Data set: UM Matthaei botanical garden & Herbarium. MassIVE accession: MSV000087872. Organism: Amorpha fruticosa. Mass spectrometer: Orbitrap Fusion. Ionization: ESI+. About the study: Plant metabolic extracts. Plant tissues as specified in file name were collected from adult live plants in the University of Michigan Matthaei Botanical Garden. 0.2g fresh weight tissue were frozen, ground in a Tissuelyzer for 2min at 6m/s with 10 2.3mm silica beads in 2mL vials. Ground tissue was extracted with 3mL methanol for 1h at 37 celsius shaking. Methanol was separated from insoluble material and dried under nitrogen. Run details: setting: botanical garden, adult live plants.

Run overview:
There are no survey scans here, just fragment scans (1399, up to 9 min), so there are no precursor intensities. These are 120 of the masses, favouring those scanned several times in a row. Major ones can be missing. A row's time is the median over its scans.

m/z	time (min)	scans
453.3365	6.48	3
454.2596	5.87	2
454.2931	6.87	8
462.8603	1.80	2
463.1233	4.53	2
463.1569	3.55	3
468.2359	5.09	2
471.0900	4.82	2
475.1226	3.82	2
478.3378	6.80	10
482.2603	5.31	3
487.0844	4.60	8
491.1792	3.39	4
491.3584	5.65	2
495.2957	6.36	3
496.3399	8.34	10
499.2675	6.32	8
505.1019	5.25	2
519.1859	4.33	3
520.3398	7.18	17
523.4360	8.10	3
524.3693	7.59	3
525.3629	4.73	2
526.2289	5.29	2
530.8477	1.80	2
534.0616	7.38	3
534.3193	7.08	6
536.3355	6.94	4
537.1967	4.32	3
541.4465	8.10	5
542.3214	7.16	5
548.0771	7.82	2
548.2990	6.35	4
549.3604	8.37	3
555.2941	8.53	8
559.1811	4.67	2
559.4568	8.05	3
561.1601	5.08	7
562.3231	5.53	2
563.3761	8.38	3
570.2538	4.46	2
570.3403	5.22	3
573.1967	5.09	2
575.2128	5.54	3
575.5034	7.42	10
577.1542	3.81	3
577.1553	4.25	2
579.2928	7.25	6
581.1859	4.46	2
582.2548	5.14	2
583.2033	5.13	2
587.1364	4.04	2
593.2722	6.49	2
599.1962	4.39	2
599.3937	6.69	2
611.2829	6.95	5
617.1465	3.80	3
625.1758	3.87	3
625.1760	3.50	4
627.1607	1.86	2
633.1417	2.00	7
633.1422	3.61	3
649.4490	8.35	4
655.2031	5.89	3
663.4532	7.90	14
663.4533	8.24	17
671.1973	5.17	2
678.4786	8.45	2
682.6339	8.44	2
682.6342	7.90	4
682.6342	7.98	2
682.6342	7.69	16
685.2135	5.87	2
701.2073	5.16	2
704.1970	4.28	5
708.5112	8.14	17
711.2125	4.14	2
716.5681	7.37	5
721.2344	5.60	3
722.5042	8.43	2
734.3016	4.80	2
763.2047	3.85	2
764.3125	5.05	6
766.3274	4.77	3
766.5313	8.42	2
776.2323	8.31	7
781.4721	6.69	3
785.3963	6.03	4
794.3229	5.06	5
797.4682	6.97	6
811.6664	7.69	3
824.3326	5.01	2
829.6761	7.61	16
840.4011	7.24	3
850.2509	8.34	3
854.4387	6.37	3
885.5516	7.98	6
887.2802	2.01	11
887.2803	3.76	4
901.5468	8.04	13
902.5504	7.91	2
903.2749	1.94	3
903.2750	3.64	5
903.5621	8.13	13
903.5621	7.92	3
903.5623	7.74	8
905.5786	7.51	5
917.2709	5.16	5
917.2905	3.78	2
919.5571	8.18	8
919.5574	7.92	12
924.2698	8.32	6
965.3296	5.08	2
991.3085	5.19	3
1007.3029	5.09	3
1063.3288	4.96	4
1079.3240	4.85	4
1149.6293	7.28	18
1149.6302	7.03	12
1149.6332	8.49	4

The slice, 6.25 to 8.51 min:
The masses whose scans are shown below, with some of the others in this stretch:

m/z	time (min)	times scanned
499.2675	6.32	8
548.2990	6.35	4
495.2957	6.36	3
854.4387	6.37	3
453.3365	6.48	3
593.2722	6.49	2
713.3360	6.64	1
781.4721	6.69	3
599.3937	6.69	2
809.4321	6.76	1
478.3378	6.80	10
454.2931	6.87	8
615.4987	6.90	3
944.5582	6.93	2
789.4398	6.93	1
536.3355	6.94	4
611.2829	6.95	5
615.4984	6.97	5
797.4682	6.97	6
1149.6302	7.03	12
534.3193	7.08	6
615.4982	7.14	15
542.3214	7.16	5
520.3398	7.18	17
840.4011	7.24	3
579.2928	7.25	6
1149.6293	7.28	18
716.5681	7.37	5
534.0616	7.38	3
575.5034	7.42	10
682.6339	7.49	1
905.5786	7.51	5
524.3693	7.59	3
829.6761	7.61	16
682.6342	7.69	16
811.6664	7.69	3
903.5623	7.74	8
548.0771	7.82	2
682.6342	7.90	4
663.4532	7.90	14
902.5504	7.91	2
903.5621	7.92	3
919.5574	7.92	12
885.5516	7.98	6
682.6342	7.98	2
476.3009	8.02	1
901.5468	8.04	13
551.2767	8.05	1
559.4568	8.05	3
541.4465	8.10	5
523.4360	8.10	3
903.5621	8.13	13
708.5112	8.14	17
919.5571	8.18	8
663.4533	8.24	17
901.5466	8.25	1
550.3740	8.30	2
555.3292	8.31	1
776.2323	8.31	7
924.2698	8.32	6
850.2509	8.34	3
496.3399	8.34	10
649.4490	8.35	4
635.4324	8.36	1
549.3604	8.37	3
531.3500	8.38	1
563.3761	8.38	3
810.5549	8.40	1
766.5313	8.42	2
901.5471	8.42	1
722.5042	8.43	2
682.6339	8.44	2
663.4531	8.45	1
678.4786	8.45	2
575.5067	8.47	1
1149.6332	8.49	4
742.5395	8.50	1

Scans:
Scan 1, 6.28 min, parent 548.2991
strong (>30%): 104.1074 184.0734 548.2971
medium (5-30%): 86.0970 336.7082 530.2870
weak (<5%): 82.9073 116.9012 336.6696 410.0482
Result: Fragments with one fitting formula: 104.1074 C5H14NO+, 86.0970 C5H12N+. Commonly read as 104.1074 (choline), though other structures fit. Candidate ion formulas, none certain: C26H47NO9P+, score 0.53; C33H42NO6+, score 0.42. Top candidate: [M+H]+ of C26H46NO9P.

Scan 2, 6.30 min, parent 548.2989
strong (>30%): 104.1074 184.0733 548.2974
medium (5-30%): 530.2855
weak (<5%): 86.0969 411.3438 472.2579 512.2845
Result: Fragments with one fitting formula: 104.1074 C5H14NO+. Commonly read as 104.1074 (choline), though other structures fit. Candidate ion formulas, none certain: C26H47NO9P+, score 0.64. Top candidate: [M+H]+ of C26H46NO9P.

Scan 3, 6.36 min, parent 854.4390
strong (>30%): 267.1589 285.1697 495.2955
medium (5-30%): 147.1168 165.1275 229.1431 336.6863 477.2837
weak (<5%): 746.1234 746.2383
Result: Fragments with one fitting formula: 165.1275 C11H17O+, 147.1168 C11H15+.

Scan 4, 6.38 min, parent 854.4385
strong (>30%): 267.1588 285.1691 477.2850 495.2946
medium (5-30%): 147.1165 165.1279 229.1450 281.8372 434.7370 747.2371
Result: Fragments with one fitting formula: 165.1279 C11H17O+, 147.1165 C11H15+.

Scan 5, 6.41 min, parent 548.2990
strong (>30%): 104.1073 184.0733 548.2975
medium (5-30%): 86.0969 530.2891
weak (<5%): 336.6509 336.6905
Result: Fragments with one fitting formula: 104.1073 C5H14NO+, 86.0969 C5H12N+. Commonly read as 104.1073 (choline), though other structures fit. Candidate ion formulas, none certain: C26H47NO9P+, score 0.72. Top candidate: [M+H]+ of C26H46NO9P.

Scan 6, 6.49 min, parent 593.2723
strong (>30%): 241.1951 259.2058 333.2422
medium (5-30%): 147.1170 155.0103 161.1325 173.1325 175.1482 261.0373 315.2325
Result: Likely the lipid LPI 18:4 (C27H45O12P, [M+H]+).

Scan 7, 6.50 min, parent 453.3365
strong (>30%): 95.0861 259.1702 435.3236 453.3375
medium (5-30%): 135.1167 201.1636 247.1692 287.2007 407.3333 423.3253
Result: Precursor loses CH2O2 to 407.3333. Ion formula C30H45O3+; adduct and structure open.

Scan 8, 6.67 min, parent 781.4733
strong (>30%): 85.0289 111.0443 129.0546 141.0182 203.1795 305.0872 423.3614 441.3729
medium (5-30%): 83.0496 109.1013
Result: C42H69O13+; most likely C42H68O13 as [M+H]+. No structure assigned.

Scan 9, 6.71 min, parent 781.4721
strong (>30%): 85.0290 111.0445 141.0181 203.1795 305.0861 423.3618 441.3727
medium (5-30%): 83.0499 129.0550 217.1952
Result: C42H69O13+; most likely C42H68O13 as [M+H]+. No structure assigned.

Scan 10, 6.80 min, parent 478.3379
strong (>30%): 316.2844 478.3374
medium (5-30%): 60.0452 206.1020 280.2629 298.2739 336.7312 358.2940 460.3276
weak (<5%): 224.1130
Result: Tentatively the lipid HexCer 18:0;O2 (C24H47NO8, [M+H]+).

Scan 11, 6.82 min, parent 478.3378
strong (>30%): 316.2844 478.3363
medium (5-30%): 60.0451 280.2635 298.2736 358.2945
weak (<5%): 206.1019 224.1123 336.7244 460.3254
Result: Tentatively the lipid HexCer 18:0;O2 (C24H47NO8, [M+H]+).

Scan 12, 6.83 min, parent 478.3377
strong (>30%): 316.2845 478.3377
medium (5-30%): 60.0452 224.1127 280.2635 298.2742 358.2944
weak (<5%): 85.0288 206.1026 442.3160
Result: Precursor loses C6H12O6 to 298.2742. Tentatively the lipid HexCer 18:0;O2 (C24H47NO8, [M+H]+).

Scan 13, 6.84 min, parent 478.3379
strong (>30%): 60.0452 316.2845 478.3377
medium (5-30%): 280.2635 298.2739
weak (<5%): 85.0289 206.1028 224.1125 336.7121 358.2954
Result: Tentatively the lipid HexCer 18:0;O2 (C24H47NO8, [M+H]+).

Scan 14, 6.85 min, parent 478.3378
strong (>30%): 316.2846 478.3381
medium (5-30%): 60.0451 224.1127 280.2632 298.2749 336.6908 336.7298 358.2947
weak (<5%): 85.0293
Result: Precursor loses C6H10O5 to 316.2846, C6H12O6 to 298.2749. Tentatively the lipid HexCer 18:0;O2 (C24H47NO8, [M+H]+).

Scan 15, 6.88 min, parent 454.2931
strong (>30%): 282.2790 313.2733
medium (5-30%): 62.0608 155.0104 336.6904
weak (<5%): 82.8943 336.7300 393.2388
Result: lysophosphatidylethanolamine; LPE 16:0; C21H44NO7P; [M+H]+. The spectrum gives chain length, not branching or attachment site.

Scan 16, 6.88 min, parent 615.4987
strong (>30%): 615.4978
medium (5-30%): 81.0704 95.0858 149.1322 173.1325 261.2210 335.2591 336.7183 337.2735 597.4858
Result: Ion formula C39H67O5+; adduct and structure open. Likely class: Glycerolipids.

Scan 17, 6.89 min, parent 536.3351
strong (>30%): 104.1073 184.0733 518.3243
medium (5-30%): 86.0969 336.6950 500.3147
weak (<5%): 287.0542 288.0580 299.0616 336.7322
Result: Tentatively the lipid LPC 18:2;O (C26H50NO8P, [M+H]+).

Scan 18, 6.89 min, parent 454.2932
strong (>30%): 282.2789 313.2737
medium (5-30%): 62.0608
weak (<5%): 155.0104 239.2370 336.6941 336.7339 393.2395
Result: Level 3: LPE 16:0 | C21H44NO7P | [M+H]+.

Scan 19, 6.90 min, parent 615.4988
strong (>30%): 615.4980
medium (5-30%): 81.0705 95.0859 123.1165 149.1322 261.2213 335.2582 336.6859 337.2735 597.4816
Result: Best ion formula, uncertain: C39H67O5+.

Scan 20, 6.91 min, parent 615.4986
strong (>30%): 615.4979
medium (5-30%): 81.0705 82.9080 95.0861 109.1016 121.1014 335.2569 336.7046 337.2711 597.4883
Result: Precursor loses H2O to 597.4883. Ion formula C39H67O5+; adduct and structure open. Likely class: Glycerolipids.

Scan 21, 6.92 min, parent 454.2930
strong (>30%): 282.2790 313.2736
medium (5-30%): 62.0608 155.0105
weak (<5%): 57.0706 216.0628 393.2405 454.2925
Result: [M+H]+ of LPE 16:0, C21H44NO7P (rule-based lipid annotation).

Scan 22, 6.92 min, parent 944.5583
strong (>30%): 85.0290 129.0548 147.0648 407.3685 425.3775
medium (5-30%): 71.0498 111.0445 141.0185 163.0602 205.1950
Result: Level 2: C48H78O17 | [M+NH4]+ | CC1OC(OC2C(OC3C(OC4CCC5(C)C(CCC6(C)C5CC=C5C7CC(C)(C)CC(O)C7(C)CCC56C)C4(C)C)OC(C(=O)O)C(O)C3O)OC(CO)C(O)C2O)C(O)C(O)C1O A positional isomer or stereoisomer could give the same spectrum. Compound class: Lipids and lipid-like molecules > Prenol lipids.

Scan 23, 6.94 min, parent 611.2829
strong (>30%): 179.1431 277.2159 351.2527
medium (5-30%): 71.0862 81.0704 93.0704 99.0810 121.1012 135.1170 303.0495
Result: Tentatively the lipid PI 18:2 (C27H47O13P, [M+H]+).

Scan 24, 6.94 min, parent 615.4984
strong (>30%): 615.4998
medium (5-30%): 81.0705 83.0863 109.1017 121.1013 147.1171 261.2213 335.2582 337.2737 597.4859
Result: Best ion formula, uncertain: C39H67O5+.

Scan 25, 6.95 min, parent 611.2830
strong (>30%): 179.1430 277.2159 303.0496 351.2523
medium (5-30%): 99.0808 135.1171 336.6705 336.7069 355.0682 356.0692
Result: Ion formula C27H48O13P+; adduct and structure open. Likely class: Glycerophospholipids.

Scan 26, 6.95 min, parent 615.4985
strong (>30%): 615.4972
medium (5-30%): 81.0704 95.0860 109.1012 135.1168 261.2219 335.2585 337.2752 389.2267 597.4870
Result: C39H67O5+; most likely C39H66O5 as [M+H]+. No structure assigned. Likely class: Glycerolipids.

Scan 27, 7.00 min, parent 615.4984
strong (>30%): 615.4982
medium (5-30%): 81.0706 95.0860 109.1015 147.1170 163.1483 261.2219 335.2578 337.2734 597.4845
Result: C39H67O5+; most likely C39H66O5 as [M+H]+. No structure assigned. Likely class: Glycerolipids.

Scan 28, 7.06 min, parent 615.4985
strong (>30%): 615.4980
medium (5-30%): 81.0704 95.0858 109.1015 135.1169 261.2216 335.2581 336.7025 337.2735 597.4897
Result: C39H67O5+; most likely C39H66O5 as [M+H]+. No structure assigned. Likely class: Glycerolipids.

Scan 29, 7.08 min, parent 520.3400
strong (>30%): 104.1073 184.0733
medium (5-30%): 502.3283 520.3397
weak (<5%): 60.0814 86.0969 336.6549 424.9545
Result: lysophosphatidylcholine; LPC 18:2; C26H50NO7P; [M+H]+.

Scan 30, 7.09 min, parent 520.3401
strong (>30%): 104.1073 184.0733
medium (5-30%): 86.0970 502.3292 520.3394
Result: LPC 18:2, C26H50NO7P, [M+H]+; lysophosphatidylcholine by its class-specific fragments.

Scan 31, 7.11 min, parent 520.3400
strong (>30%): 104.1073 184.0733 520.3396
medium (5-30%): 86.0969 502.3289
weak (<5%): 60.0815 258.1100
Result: Level 3: LPC 18:2 | C26H50NO7P | [M+H]+. Double-bond position and branching are not determined.

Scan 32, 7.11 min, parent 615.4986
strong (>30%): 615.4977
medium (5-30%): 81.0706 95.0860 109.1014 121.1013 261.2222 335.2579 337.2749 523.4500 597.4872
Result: Ion formula C39H67O5+; adduct and structure open. Likely class: Glycerolipids.

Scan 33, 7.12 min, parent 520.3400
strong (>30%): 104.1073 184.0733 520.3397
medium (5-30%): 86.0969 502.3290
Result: [M+H]+ of LPC 18:2, C26H50NO7P (rule-based lipid annotation). The chain is known only by its carbons and double bonds.

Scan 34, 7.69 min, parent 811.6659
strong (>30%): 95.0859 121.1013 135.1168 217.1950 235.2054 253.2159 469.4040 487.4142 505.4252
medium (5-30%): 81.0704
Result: Fragments with one fitting formula: 135.1168 C10H15+, 121.1013 C9H13+, 95.0859 C7H11+, 81.0704 C6H9+.

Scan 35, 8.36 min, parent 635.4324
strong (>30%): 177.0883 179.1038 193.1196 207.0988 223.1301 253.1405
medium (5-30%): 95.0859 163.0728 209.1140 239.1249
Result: Fragments with one fitting formula: 95.0859 C7H11+.

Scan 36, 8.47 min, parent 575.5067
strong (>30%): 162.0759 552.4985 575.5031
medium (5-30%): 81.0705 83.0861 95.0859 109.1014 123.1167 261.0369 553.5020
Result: Fragments with one fitting formula: 123.1167 C9H15+, 109.1014 C8H13+, 95.0859 C7H11+, 83.0861 C6H11+, 81.0705 C6H9+.

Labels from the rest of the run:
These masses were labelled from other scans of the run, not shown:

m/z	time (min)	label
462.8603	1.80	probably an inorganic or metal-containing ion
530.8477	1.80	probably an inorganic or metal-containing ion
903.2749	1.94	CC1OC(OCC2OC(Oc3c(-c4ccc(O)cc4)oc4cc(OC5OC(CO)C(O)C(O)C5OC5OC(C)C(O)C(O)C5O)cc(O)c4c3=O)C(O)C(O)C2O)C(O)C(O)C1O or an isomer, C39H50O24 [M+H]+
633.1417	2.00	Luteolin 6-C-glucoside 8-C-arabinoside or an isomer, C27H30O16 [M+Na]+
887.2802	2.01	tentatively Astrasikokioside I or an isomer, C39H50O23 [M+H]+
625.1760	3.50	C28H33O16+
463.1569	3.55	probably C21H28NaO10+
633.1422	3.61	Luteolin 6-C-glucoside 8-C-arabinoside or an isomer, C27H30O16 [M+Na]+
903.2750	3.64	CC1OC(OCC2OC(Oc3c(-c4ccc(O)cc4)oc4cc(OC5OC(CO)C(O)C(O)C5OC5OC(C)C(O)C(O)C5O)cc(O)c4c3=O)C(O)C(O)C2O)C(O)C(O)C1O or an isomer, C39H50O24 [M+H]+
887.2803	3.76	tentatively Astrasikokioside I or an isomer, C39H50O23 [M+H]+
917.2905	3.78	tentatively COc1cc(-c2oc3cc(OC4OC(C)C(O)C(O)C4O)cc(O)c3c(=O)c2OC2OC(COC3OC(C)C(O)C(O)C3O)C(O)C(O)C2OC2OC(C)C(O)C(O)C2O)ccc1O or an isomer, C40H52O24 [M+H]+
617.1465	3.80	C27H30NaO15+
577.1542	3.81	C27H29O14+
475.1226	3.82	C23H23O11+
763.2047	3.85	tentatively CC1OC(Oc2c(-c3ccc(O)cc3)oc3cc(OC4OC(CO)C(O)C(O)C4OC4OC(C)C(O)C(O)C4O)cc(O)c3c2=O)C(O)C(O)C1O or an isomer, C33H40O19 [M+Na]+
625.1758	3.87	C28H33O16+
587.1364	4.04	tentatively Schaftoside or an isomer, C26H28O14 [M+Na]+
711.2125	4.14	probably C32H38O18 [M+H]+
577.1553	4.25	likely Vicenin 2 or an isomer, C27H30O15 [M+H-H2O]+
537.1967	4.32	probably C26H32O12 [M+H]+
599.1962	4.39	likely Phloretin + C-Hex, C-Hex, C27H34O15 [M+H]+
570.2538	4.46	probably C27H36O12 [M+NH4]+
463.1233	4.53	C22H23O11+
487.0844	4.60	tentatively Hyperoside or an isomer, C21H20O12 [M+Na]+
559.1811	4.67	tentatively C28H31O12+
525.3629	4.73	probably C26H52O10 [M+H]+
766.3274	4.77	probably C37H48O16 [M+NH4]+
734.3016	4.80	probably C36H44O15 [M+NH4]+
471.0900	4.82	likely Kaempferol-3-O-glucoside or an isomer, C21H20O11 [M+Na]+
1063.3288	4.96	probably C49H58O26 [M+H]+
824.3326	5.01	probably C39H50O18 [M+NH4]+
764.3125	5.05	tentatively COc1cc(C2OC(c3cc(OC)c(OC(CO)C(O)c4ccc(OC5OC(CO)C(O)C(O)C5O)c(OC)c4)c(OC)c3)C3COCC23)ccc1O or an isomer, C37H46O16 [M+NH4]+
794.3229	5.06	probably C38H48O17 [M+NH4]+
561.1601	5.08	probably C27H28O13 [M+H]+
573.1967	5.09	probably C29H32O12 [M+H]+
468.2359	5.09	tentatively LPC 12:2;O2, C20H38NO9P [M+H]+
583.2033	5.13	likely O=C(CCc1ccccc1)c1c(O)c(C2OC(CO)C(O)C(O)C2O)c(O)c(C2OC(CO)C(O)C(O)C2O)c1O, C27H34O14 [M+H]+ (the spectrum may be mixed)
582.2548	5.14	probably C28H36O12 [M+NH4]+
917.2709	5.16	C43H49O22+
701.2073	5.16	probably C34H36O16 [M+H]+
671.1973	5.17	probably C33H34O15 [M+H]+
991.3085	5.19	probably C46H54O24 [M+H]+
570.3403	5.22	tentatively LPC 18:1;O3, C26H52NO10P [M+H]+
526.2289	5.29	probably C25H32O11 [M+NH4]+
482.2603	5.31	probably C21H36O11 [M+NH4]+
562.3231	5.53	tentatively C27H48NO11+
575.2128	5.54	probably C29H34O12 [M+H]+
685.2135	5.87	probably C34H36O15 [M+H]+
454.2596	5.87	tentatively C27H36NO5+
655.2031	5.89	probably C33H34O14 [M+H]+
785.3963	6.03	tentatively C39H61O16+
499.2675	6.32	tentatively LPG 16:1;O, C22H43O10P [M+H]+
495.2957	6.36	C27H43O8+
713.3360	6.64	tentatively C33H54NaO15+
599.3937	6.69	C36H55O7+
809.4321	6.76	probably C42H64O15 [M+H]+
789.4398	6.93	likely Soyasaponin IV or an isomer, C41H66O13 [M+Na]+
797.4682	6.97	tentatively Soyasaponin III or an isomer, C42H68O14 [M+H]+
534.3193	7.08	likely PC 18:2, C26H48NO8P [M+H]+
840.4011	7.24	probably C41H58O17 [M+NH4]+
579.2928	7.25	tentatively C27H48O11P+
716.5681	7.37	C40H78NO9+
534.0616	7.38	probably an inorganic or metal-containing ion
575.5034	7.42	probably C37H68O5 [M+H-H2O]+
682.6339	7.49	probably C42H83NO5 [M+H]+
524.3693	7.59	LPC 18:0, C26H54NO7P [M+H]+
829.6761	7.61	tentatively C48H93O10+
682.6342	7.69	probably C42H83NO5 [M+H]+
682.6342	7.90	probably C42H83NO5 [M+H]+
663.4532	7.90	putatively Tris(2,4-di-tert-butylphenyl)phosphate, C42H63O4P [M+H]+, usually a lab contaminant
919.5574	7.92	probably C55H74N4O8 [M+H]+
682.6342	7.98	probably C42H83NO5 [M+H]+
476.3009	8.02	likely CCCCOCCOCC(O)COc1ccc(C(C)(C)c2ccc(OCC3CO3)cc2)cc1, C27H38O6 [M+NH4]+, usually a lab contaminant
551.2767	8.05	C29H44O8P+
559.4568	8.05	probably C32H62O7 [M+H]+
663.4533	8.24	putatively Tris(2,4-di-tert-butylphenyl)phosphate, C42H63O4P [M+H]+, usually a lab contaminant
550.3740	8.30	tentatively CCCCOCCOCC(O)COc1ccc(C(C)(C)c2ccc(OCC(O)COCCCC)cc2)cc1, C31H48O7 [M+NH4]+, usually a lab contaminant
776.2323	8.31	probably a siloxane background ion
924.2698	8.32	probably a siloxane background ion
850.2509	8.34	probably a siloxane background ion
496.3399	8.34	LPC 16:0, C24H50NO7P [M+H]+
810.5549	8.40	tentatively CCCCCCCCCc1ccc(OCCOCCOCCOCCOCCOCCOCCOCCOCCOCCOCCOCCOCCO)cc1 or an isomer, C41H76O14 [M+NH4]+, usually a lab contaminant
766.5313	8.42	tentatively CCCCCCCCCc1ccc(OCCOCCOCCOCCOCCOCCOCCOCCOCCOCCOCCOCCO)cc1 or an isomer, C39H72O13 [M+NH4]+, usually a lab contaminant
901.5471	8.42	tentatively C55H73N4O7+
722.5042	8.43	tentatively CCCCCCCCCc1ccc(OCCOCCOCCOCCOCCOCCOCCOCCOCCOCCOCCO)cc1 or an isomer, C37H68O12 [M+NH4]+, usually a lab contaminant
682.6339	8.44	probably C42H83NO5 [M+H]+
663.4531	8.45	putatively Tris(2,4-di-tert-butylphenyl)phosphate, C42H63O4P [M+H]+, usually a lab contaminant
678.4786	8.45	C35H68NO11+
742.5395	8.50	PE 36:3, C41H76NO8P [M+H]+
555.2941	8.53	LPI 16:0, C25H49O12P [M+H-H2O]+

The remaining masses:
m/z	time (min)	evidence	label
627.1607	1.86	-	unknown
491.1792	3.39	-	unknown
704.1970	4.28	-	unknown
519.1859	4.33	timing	probably [M+H-H2O]+ of the molecule that gives 537.1967 (C26H32O12)
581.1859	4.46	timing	probably [M+H-H2O]+ of the molecule that gives 599.1962 (likely Phloretin + C-Hex, C-Hex)
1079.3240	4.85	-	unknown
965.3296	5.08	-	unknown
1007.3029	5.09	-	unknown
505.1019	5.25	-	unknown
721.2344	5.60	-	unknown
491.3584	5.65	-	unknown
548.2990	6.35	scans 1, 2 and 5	unknown
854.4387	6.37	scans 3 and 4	unknown
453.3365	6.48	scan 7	C30H45O3+
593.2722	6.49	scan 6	likely LPI 18:4, C27H45O12P [M+H]+
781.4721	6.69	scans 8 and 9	probably C42H68O13 [M+H]+
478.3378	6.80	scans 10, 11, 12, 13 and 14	tentatively HexCer 18:0;O2, C24H47NO8 [M+H]+
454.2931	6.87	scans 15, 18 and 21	LPE 16:0, C21H44NO7P [M+H]+
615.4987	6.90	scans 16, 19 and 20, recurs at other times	C39H67O5+ (perhaps background, or a peak's tail)
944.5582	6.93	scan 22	putatively CC1OC(OC2C(OC3C(OC4CCC5(C)C(CCC6(C)C5CC=C5C7CC(C)(C)CC(O)C7(C)CCC56C)C4(C)C)OC(C(=O)O)C(O)C3O)OC(CO)C(O)C2O)C(O)C(O)C1O or an isomer, C48H78O17 [M+NH4]+
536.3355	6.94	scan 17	tentatively LPC 18:2;O, C26H50NO8P [M+H]+
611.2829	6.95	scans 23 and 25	tentatively PI 18:2, C27H47O13P [M+H]+
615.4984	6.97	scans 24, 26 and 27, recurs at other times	probably C39H66O5 [M+H]+ (perhaps background, or a peak's tail)
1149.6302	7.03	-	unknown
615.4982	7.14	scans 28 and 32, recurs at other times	probably C39H66O5 [M+H]+ (perhaps background, or a peak's tail)
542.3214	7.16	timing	probably [M+Na]+ of the molecule that gives 520.3398 (LPC 18:2)
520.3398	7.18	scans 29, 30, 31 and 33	LPC 18:2, C26H50NO7P [M+H]+
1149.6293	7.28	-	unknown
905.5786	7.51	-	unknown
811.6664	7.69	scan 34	unknown
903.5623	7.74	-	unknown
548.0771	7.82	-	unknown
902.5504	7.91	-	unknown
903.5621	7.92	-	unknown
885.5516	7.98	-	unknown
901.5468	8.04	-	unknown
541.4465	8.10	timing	probably [M+H-H2O]+ of the molecule that gives 559.4568 (C32H62O7)
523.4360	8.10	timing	probably [M+H-2H2O]+ of the molecule that gives 559.4568 (C32H62O7)
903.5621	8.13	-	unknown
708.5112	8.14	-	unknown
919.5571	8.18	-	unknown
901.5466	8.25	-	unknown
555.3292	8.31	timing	probably [M+Na]+ of the molecule that gives 550.3740 (C31H48O7), usually a lab contaminant
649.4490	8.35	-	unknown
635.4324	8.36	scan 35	unknown
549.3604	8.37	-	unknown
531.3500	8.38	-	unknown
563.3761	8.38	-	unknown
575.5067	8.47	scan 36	unknown
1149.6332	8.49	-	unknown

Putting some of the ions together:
- At 4.32 min, 2 masses probably come from one molecule, C26H32O12: 537.1967 [M+H]+ and 519.1859 [M+H-H2O]+.
- At 4.39 min, 2 masses probably come from one molecule, likely Phloretin + C-Hex, C-Hex (C27H34O15): 599.1962 [M+H]+ and 581.1859 [M+H-H2O]+.
- At 7.18 min, 2 masses probably come from one molecule, LPC 18:2 (C26H50NO7P): 520.3398 [M+H]+ and 542.3214 [M+Na]+.
- At 8.05 min, 3 masses probably come from one molecule, C32H62O7: 559.4568 [M+H]+, 541.4465 [M+H-H2O]+ and 523.4360 [M+H-2H2O]+.
- At 8.30 min, 2 masses probably come from one molecule, tentatively CCCCOCCOCC(O)COc1ccc(C(C)(C)c2ccc(OCC(O)COCCCC)cc2)cc1 (C31H48O7), usually a lab contaminant: 550.3740 [M+NH4]+ and 555.3292 [M+Na]+.